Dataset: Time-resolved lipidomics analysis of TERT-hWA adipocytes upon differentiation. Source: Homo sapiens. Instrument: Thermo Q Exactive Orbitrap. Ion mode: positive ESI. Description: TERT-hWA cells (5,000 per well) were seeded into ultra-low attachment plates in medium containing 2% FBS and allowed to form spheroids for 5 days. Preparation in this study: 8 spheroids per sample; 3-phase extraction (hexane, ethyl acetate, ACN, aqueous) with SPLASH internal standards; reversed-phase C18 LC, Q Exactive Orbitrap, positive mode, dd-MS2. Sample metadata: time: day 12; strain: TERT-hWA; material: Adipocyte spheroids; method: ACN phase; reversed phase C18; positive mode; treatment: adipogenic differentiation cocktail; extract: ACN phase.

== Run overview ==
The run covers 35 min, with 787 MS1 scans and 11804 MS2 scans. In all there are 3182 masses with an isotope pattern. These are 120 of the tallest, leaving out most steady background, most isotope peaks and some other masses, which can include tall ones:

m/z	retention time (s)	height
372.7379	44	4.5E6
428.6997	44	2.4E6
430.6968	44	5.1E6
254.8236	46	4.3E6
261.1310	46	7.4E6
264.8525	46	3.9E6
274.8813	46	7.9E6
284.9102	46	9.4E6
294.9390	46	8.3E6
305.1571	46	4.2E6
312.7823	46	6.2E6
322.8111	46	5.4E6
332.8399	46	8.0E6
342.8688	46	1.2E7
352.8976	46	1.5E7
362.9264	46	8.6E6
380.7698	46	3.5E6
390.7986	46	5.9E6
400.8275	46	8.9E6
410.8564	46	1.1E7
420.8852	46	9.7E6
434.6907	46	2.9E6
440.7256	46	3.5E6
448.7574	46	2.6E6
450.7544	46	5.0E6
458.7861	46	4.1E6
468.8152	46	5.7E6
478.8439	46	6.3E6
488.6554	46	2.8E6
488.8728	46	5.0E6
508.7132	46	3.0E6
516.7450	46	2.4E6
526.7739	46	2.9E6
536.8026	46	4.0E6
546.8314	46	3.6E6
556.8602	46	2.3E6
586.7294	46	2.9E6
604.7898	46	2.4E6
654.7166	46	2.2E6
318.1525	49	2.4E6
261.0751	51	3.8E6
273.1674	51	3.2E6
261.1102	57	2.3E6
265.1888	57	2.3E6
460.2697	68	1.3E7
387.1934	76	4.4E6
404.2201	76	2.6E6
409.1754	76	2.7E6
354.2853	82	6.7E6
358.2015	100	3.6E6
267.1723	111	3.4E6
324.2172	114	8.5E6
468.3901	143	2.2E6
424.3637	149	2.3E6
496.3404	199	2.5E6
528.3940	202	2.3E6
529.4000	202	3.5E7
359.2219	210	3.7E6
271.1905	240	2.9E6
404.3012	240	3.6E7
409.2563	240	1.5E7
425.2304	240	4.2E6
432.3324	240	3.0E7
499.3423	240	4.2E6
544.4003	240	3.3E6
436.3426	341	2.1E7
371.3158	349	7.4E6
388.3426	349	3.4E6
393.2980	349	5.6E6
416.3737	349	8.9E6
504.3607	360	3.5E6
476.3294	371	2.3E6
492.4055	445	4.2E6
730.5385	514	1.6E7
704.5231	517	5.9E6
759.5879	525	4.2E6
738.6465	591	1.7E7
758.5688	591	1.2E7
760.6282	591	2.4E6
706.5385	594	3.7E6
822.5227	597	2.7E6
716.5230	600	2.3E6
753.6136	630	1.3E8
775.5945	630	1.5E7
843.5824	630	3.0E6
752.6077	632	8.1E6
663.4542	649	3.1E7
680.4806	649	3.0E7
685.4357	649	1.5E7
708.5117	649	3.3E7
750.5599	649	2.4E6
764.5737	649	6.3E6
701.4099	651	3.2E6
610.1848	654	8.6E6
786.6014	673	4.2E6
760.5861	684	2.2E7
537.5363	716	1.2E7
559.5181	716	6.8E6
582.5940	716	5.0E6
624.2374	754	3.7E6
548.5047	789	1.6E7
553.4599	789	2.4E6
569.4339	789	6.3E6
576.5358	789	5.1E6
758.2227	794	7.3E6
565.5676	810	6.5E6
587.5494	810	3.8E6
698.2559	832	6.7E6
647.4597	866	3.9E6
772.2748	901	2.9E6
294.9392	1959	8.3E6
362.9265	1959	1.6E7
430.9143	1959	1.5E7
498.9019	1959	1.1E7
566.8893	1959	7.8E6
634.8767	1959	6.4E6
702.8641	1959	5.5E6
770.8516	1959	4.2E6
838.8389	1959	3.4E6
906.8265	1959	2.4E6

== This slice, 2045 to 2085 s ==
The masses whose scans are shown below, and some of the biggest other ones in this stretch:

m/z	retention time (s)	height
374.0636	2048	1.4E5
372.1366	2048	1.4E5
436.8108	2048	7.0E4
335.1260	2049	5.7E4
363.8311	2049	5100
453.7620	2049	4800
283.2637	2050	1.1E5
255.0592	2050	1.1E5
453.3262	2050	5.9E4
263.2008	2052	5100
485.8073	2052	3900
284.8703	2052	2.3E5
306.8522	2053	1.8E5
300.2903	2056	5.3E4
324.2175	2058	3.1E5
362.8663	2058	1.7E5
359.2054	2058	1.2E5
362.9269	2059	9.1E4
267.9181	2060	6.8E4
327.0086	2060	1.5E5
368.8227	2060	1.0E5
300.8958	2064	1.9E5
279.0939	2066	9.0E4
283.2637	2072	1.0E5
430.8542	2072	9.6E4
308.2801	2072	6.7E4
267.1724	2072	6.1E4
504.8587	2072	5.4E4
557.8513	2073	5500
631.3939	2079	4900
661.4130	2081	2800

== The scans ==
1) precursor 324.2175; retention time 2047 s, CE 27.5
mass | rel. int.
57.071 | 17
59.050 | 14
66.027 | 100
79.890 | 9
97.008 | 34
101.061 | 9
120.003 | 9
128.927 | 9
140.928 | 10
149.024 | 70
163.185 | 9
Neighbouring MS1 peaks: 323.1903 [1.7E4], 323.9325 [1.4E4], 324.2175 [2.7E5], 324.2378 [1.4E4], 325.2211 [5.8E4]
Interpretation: Tentative composition C18H30NO4+. A better scan would help confirm this. Much of the strong signal is not assigned to this ion.

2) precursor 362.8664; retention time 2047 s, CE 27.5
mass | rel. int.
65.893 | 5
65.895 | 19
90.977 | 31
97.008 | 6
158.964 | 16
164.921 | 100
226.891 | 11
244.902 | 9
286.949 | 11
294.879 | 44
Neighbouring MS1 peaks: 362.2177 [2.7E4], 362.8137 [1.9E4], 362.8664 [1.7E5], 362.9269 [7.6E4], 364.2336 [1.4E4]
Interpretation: Likely inorganic or metal-containing ion. Estimated probability 0.80.

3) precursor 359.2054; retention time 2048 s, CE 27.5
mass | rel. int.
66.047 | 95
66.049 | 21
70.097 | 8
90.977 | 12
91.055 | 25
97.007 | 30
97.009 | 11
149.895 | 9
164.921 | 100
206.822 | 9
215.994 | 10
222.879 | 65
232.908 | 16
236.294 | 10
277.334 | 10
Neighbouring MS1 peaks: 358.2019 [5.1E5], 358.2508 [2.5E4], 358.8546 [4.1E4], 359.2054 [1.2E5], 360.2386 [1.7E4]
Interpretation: Composition C21H28NO4+; not identified further. What was isolated is the M+1 isotope of that ion.

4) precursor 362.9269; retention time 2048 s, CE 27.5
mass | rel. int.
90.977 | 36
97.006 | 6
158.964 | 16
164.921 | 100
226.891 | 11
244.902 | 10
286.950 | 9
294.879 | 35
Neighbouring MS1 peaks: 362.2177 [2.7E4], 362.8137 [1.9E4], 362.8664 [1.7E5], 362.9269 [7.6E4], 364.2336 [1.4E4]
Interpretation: Likely salt cluster ion. Estimated probability 0.80. The spectrum may be mixed.

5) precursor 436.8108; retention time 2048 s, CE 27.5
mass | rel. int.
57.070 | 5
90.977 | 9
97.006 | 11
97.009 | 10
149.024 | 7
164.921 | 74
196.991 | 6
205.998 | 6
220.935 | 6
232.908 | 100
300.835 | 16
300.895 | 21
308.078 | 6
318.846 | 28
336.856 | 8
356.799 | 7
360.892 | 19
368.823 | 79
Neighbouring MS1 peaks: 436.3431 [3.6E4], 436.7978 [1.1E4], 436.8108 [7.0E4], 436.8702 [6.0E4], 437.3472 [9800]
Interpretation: Likely inorganic or metal-containing ion. Estimated probability 0.80. The spectrum may be mixed.

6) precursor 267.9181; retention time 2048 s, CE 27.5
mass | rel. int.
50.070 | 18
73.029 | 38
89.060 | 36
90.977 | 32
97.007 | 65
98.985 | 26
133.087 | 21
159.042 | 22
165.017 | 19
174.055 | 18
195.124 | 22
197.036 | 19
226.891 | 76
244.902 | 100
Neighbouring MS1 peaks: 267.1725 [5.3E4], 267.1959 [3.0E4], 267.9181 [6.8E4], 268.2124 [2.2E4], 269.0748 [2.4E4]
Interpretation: Likely inorganic or metal-containing ion. Estimated probability 0.80. The spectrum may be mixed.

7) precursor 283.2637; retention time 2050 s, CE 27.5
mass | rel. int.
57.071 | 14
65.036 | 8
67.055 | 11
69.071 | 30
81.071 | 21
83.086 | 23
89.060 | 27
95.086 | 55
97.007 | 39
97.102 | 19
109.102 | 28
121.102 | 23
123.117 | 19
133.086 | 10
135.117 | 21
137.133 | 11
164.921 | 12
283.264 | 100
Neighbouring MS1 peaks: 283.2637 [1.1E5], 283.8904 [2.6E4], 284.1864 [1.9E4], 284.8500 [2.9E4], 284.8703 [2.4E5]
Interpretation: Assigned product ions: 135.117 C10H15+, 121.102 C9H13+, 109.102 C8H13+, 95.086 C7H11+, 83.086 C6H11+, 69.071 C5H9+. Likely formula C18H34O2 ([M+H]+, ion C18H35O2+). Estimated probability 0.90.

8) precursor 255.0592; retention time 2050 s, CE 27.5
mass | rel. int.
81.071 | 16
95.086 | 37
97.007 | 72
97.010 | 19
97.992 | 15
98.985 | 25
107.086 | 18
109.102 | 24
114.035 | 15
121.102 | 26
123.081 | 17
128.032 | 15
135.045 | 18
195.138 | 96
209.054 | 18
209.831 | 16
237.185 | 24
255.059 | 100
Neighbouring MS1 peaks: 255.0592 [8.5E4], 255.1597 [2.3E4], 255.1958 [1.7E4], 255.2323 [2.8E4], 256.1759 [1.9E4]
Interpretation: Neutral losses: CH2O2 to 209.054.

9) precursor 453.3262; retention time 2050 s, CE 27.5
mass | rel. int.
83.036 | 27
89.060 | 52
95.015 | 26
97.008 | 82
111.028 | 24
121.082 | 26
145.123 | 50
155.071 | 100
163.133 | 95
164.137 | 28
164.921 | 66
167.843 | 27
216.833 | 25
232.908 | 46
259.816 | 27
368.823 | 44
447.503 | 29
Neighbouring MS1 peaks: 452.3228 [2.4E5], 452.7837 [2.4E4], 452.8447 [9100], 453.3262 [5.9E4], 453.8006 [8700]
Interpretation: Composition C22H46NO8+; not identified further. What was isolated is the M+1 isotope of that ion.

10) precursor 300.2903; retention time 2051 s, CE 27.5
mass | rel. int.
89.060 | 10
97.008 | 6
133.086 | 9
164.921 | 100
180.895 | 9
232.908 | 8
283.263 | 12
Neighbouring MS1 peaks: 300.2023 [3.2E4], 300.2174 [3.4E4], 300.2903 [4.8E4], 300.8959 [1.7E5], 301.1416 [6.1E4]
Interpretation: Tentative composition C18H38NO2+. Much of the strong signal is not assigned to this ion. The spectrum may be mixed.

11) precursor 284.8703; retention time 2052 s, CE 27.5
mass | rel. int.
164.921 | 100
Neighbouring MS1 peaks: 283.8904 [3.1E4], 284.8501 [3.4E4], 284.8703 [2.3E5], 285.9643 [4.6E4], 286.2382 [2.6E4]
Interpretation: Likely inorganic or metal-containing ion. Estimated probability 0.80.

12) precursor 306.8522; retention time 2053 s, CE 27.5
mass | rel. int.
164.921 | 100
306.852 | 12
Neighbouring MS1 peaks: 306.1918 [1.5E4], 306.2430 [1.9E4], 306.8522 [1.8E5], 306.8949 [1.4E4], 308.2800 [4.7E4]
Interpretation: Likely inorganic or metal-containing ion. Estimated probability 0.80.

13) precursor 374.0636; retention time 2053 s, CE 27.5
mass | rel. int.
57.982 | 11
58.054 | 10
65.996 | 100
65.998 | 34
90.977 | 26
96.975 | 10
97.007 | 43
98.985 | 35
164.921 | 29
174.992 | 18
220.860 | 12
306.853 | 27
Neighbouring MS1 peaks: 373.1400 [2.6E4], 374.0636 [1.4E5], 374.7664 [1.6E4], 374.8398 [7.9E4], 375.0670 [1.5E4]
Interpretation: Likely inorganic or metal-containing ion. A better scan would help confirm this. Estimated probability 0.78.

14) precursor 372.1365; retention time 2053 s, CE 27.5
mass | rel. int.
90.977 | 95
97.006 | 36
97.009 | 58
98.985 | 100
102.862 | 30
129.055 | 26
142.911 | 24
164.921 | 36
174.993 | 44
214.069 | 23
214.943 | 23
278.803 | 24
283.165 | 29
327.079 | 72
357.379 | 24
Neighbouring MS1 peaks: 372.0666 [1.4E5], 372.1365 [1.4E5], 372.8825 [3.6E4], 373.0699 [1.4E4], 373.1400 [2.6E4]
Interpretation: Neutral losses: C2H7N to 327.079. By mass alone: 129.055 C6H9O3+. The spectrum may be mixed.

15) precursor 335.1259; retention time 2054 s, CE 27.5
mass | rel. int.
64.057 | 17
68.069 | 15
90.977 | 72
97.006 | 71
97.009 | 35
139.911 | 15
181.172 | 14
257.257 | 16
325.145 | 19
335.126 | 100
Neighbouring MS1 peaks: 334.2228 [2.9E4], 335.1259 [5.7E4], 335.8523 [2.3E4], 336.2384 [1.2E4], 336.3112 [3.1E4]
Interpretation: Composition C19H20NaO4+; not identified further. Another ion of the same compound would help confirm this. Much of the strong signal is not assigned to this ion.

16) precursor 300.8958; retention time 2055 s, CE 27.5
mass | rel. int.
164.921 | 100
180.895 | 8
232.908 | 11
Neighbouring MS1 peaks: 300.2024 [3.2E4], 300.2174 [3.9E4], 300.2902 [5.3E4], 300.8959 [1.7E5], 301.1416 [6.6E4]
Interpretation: Likely inorganic or metal-containing ion. Estimated probability 0.80.

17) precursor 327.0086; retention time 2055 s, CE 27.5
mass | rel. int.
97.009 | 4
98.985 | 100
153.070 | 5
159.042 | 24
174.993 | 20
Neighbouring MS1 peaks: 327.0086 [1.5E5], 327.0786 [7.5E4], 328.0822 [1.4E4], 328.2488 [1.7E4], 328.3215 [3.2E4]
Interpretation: Tentative composition C9H19Cl3O4P+.

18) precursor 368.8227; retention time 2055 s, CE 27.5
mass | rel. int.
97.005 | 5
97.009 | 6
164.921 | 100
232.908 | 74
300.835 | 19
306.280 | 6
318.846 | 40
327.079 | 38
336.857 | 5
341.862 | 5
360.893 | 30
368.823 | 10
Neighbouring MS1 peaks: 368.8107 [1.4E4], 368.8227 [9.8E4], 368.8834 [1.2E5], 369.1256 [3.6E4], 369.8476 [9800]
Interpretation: Likely inorganic or metal-containing ion. Estimated probability 0.80. The spectrum may be mixed.

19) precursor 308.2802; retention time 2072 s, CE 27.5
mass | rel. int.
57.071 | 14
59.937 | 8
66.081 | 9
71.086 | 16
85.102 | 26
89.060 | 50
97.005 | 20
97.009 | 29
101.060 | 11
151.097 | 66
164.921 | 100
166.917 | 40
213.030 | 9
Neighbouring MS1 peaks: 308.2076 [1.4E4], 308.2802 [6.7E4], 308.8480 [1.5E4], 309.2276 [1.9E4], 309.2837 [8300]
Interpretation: Likely formula C16H34O4 ([M+NH4]+, ion C16H38NO4+). Much of the strong signal is not assigned to this ion.

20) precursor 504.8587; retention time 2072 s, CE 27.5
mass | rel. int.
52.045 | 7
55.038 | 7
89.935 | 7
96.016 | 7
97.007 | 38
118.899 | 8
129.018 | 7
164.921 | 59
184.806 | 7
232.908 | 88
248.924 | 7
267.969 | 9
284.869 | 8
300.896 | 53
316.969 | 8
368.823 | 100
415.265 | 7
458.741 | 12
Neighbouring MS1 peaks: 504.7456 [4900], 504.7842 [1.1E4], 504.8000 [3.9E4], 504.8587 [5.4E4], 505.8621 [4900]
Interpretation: Likely inorganic or metal-containing ion. A better scan would help confirm this. Estimated probability 0.78. The spectrum may be mixed.

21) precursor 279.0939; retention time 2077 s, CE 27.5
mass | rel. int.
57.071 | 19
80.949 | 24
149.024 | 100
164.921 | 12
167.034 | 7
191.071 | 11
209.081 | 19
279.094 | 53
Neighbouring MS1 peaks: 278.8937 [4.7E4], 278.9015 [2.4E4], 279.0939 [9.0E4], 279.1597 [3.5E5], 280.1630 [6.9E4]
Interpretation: Tentative composition C18H16OP+. Much of the strong signal is not assigned to this ion. The spectrum may be mixed.

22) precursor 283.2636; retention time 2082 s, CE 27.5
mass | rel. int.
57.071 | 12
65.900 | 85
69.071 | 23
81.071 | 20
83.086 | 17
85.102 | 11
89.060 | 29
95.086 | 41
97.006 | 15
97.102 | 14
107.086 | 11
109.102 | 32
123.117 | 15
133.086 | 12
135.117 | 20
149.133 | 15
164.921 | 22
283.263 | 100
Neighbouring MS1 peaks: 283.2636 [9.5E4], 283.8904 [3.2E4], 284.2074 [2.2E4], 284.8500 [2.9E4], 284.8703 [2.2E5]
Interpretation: Likely formula C18H34O2 ([M+H]+, ion C18H35O2+). Estimated probability 0.88.

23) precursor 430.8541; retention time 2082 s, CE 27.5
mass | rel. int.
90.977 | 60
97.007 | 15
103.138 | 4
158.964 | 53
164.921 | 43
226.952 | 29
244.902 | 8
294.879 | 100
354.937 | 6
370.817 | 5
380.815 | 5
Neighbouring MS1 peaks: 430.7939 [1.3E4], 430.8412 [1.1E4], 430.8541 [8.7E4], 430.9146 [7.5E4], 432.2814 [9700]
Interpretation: Likely inorganic or metal-containing ion. Estimated probability 0.80. The spectrum may be mixed.

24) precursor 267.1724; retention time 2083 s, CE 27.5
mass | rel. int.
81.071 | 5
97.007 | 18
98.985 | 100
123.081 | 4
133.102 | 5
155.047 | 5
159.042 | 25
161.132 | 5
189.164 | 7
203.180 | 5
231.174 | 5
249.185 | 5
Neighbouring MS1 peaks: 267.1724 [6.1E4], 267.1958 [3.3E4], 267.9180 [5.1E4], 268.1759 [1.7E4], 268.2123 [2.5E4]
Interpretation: Assigned ions: 155.047 C4H12O4P+, 98.985 H4O4P+, 81.071 C6H9+. [M+H]+ of C12H27O4P; probably Tributyl phosphate, CCCCOP(=O)(OCCCC)OCCCC or a near isomer. Estimated probability 0.73. Likely class: Organic phosphoric acids and derivatives. The spectrum may be mixed.
Chance of each structure for C12H27O4P [M+H]+:
Tributyl phosphate, CCCCOP(=O)(OCCCC)OCCCC: 0.39
Triisobutyl phosphate, CC(C)COP(=O)(OCC(C)C)OCC(C)C: 0.04
something else: 0.57

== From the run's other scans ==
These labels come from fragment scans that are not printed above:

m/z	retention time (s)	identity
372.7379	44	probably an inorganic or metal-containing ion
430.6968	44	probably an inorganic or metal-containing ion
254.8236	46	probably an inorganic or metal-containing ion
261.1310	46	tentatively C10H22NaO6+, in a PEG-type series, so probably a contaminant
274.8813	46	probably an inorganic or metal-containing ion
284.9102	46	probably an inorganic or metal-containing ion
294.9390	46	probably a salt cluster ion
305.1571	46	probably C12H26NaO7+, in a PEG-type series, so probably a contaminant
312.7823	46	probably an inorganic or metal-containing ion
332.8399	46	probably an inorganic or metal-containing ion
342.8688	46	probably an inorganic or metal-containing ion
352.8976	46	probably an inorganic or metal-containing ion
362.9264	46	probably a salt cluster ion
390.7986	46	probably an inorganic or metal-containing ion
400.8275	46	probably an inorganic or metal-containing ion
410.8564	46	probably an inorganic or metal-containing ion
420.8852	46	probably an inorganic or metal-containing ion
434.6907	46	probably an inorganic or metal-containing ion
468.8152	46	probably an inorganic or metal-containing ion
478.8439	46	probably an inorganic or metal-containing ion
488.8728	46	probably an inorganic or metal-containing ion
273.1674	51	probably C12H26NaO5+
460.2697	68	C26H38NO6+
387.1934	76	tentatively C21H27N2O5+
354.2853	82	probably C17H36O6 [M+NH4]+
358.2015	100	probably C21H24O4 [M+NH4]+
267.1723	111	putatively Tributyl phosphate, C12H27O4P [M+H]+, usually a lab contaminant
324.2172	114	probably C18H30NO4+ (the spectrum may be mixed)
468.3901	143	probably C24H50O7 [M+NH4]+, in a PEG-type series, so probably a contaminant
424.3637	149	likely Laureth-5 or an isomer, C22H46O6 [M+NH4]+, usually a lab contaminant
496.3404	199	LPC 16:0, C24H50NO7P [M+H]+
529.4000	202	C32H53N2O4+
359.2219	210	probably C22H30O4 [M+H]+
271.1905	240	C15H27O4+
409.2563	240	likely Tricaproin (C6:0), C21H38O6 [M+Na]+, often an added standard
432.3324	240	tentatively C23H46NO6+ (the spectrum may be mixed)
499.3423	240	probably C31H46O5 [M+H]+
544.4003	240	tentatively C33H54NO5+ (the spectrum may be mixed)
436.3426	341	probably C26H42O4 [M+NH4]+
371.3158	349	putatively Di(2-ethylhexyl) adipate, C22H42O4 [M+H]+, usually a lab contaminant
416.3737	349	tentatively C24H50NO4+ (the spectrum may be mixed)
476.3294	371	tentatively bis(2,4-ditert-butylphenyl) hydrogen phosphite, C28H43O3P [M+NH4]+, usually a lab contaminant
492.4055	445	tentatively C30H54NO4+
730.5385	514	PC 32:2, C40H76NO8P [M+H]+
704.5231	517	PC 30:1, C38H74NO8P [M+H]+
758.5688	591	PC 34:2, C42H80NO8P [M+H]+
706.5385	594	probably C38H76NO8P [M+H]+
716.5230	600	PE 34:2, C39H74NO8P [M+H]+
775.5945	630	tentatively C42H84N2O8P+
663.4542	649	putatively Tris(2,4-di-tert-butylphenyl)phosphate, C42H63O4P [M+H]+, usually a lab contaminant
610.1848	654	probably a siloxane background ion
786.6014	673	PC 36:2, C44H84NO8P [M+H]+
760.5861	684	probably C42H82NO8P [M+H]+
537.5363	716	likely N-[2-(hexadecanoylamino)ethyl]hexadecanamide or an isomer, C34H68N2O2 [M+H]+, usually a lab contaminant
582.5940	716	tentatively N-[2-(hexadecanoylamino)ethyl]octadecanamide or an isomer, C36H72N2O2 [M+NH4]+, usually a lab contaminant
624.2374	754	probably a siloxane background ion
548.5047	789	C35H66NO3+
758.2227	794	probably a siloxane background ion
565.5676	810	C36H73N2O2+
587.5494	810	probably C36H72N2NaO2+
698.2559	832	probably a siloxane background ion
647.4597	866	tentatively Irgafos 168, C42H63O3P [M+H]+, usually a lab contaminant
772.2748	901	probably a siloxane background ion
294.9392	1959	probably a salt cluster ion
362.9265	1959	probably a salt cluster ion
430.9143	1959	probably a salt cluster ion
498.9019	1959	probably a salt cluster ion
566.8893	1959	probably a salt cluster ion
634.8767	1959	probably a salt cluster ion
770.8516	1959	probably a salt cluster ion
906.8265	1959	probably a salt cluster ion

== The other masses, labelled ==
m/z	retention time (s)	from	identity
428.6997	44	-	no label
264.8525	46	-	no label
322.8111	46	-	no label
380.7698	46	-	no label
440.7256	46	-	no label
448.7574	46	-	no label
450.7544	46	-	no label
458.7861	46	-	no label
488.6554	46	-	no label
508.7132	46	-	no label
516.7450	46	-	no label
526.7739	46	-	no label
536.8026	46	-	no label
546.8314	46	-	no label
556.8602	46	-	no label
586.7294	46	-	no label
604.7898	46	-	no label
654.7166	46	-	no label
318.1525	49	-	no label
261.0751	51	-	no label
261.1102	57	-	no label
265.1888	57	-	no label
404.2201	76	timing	probably [M+NH4]+ of the molecule that gives 387.1934 (tentatively C21H26N2O5)
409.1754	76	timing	probably [M+Na]+ of the molecule that gives 387.1934 (tentatively C21H26N2O5)
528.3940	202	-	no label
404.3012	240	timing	probably [M+NH4]+ of the molecule that gives 409.2563 (likely Tricaproin (C6:0)), often an added standard
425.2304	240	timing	probably [M+K]+ of the molecule that gives 409.2563 (likely Tricaproin (C6:0)), often an added standard
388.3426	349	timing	probably [M+NH4]+ of the molecule that gives 371.3158 (putatively Di(2-ethylhexyl) adipate), usually a lab contaminant
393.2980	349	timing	probably [M+Na]+ of the molecule that gives 371.3158 (putatively Di(2-ethylhexyl) adipate), usually a lab contaminant
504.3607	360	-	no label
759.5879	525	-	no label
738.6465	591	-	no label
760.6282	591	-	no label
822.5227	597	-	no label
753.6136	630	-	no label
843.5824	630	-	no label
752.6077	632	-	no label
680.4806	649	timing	probably [M+NH4]+ of the molecule that gives 663.4542 (putatively Tris(2,4-di-tert-butylphenyl)phosphate), usually a lab contaminant
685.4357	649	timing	probably [M+Na]+ of the molecule that gives 663.4542 (putatively Tris(2,4-di-tert-butylphenyl)phosphate), usually a lab contaminant
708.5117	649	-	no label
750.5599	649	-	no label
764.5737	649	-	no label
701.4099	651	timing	probably [M+K]+ of the molecule that gives 663.4542 (putatively Tris(2,4-di-tert-butylphenyl)phosphate), usually a lab contaminant
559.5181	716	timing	probably [M+Na]+ of the molecule that gives 537.5363 (likely N-[2-(hexadecanoylamino)ethyl]hexadecanamide or an isomer), usually a lab contaminant
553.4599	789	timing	probably [M+Na]+ of the molecule that gives 548.5047 (C35H62O3)
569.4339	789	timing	probably [M+K]+ of the molecule that gives 548.5047 (C35H62O3)
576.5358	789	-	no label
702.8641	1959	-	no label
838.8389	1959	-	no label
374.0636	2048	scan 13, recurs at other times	probably an inorganic or metal-containing ion (perhaps background, or a peak's tail)
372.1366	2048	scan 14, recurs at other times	no label (perhaps background, or a peak's tail)
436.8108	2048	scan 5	probably an inorganic or metal-containing ion
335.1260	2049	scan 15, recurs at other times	probably C19H20NaO4+ (the spectrum may be mixed) (perhaps background, or a peak's tail)
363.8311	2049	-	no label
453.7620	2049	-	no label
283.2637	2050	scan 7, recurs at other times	probably C18H34O2 [M+H]+ (perhaps background, or a peak's tail)
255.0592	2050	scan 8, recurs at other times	no label (perhaps background, or a peak's tail)
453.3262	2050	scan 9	perhaps an isotope peak of C22H46NO8+
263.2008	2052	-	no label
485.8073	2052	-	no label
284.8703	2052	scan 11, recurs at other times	probably an inorganic or metal-containing ion (perhaps background, or a peak's tail)
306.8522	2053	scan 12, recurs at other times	probably an inorganic or metal-containing ion (perhaps background, or a peak's tail)
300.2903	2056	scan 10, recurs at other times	tentatively C18H38NO2+ (the spectrum may be mixed) (perhaps background, or a peak's tail)
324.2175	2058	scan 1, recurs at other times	tentatively C18H30NO4+ (the spectrum may be mixed) (perhaps background, or a peak's tail)
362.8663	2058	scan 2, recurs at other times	probably an inorganic or metal-containing ion (perhaps background, or a peak's tail)
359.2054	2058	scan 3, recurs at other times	perhaps an isotope peak of C21H28NO4+ (perhaps background, or a peak's tail)
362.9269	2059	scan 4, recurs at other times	probably a salt cluster ion (perhaps background, or a peak's tail)
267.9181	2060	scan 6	probably an inorganic or metal-containing ion
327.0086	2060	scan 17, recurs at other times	tentatively C9H19Cl3O4P+ (perhaps background, or a peak's tail)
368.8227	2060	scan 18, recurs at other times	probably an inorganic or metal-containing ion (perhaps background, or a peak's tail)
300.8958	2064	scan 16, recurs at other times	probably an inorganic or metal-containing ion (perhaps background, or a peak's tail)
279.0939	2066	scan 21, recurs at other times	tentatively C18H16OP+ (the spectrum may be mixed) (perhaps background, or a peak's tail)
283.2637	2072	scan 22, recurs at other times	probably C18H34O2 [M+H]+ (perhaps background, or a peak's tail)
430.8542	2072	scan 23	probably an inorganic or metal-containing ion
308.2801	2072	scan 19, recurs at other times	probably C16H34O4 [M+NH4]+ (the spectrum may be mixed) (perhaps background, or a peak's tail)
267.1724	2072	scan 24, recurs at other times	likely Tributyl phosphate or an isomer, C12H27O4P [M+H]+ (the spectrum may be mixed), usually a lab contaminant (perhaps background, or a peak's tail)
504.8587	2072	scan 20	probably an inorganic or metal-containing ion
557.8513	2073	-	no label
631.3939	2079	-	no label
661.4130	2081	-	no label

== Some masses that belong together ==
- At 76 s, 3 masses probably come from one molecule, C21H26N2O5: 387.1934 [M+H]+, 409.1754 [M+Na]+ and 404.2201 [M+NH4]+.
- At 240 s, 3 masses probably come from one molecule, likely Tricaproin (C6:0) (C21H38O6), often an added standard: 409.2563 [M+Na]+, 404.3012 [M+NH4]+ and 425.2304 [M+K]+.
- At 349 s, 3 masses probably come from one molecule, putatively Di(2-ethylhexyl) adipate (C22H42O4), usually a lab contaminant: 371.3158 [M+H]+, 393.2980 [M+Na]+ and 388.3426 [M+NH4]+.
- At 649 s, 4 masses probably come from one molecule, putatively Tris(2,4-di-tert-butylphenyl)phosphate (C42H63O4P), usually a lab contaminant: 663.4542 [M+H]+, 685.4357 [M+Na]+, 680.4806 [M+NH4]+ and 701.4099 [M+K]+.
- At 716 s, 2 masses probably come from one molecule, likely N-[2-(hexadecanoylamino)ethyl]hexadecanamide or an isomer (C34H68N2O2), usually a lab contaminant: 537.5363 [M+H]+ and 559.5181 [M+Na]+.
- At 789 s, 3 masses probably come from one molecule, C35H62O3: 548.5047 [M+NH4]+, 553.4599 [M+Na]+ and 569.4339 [M+K]+.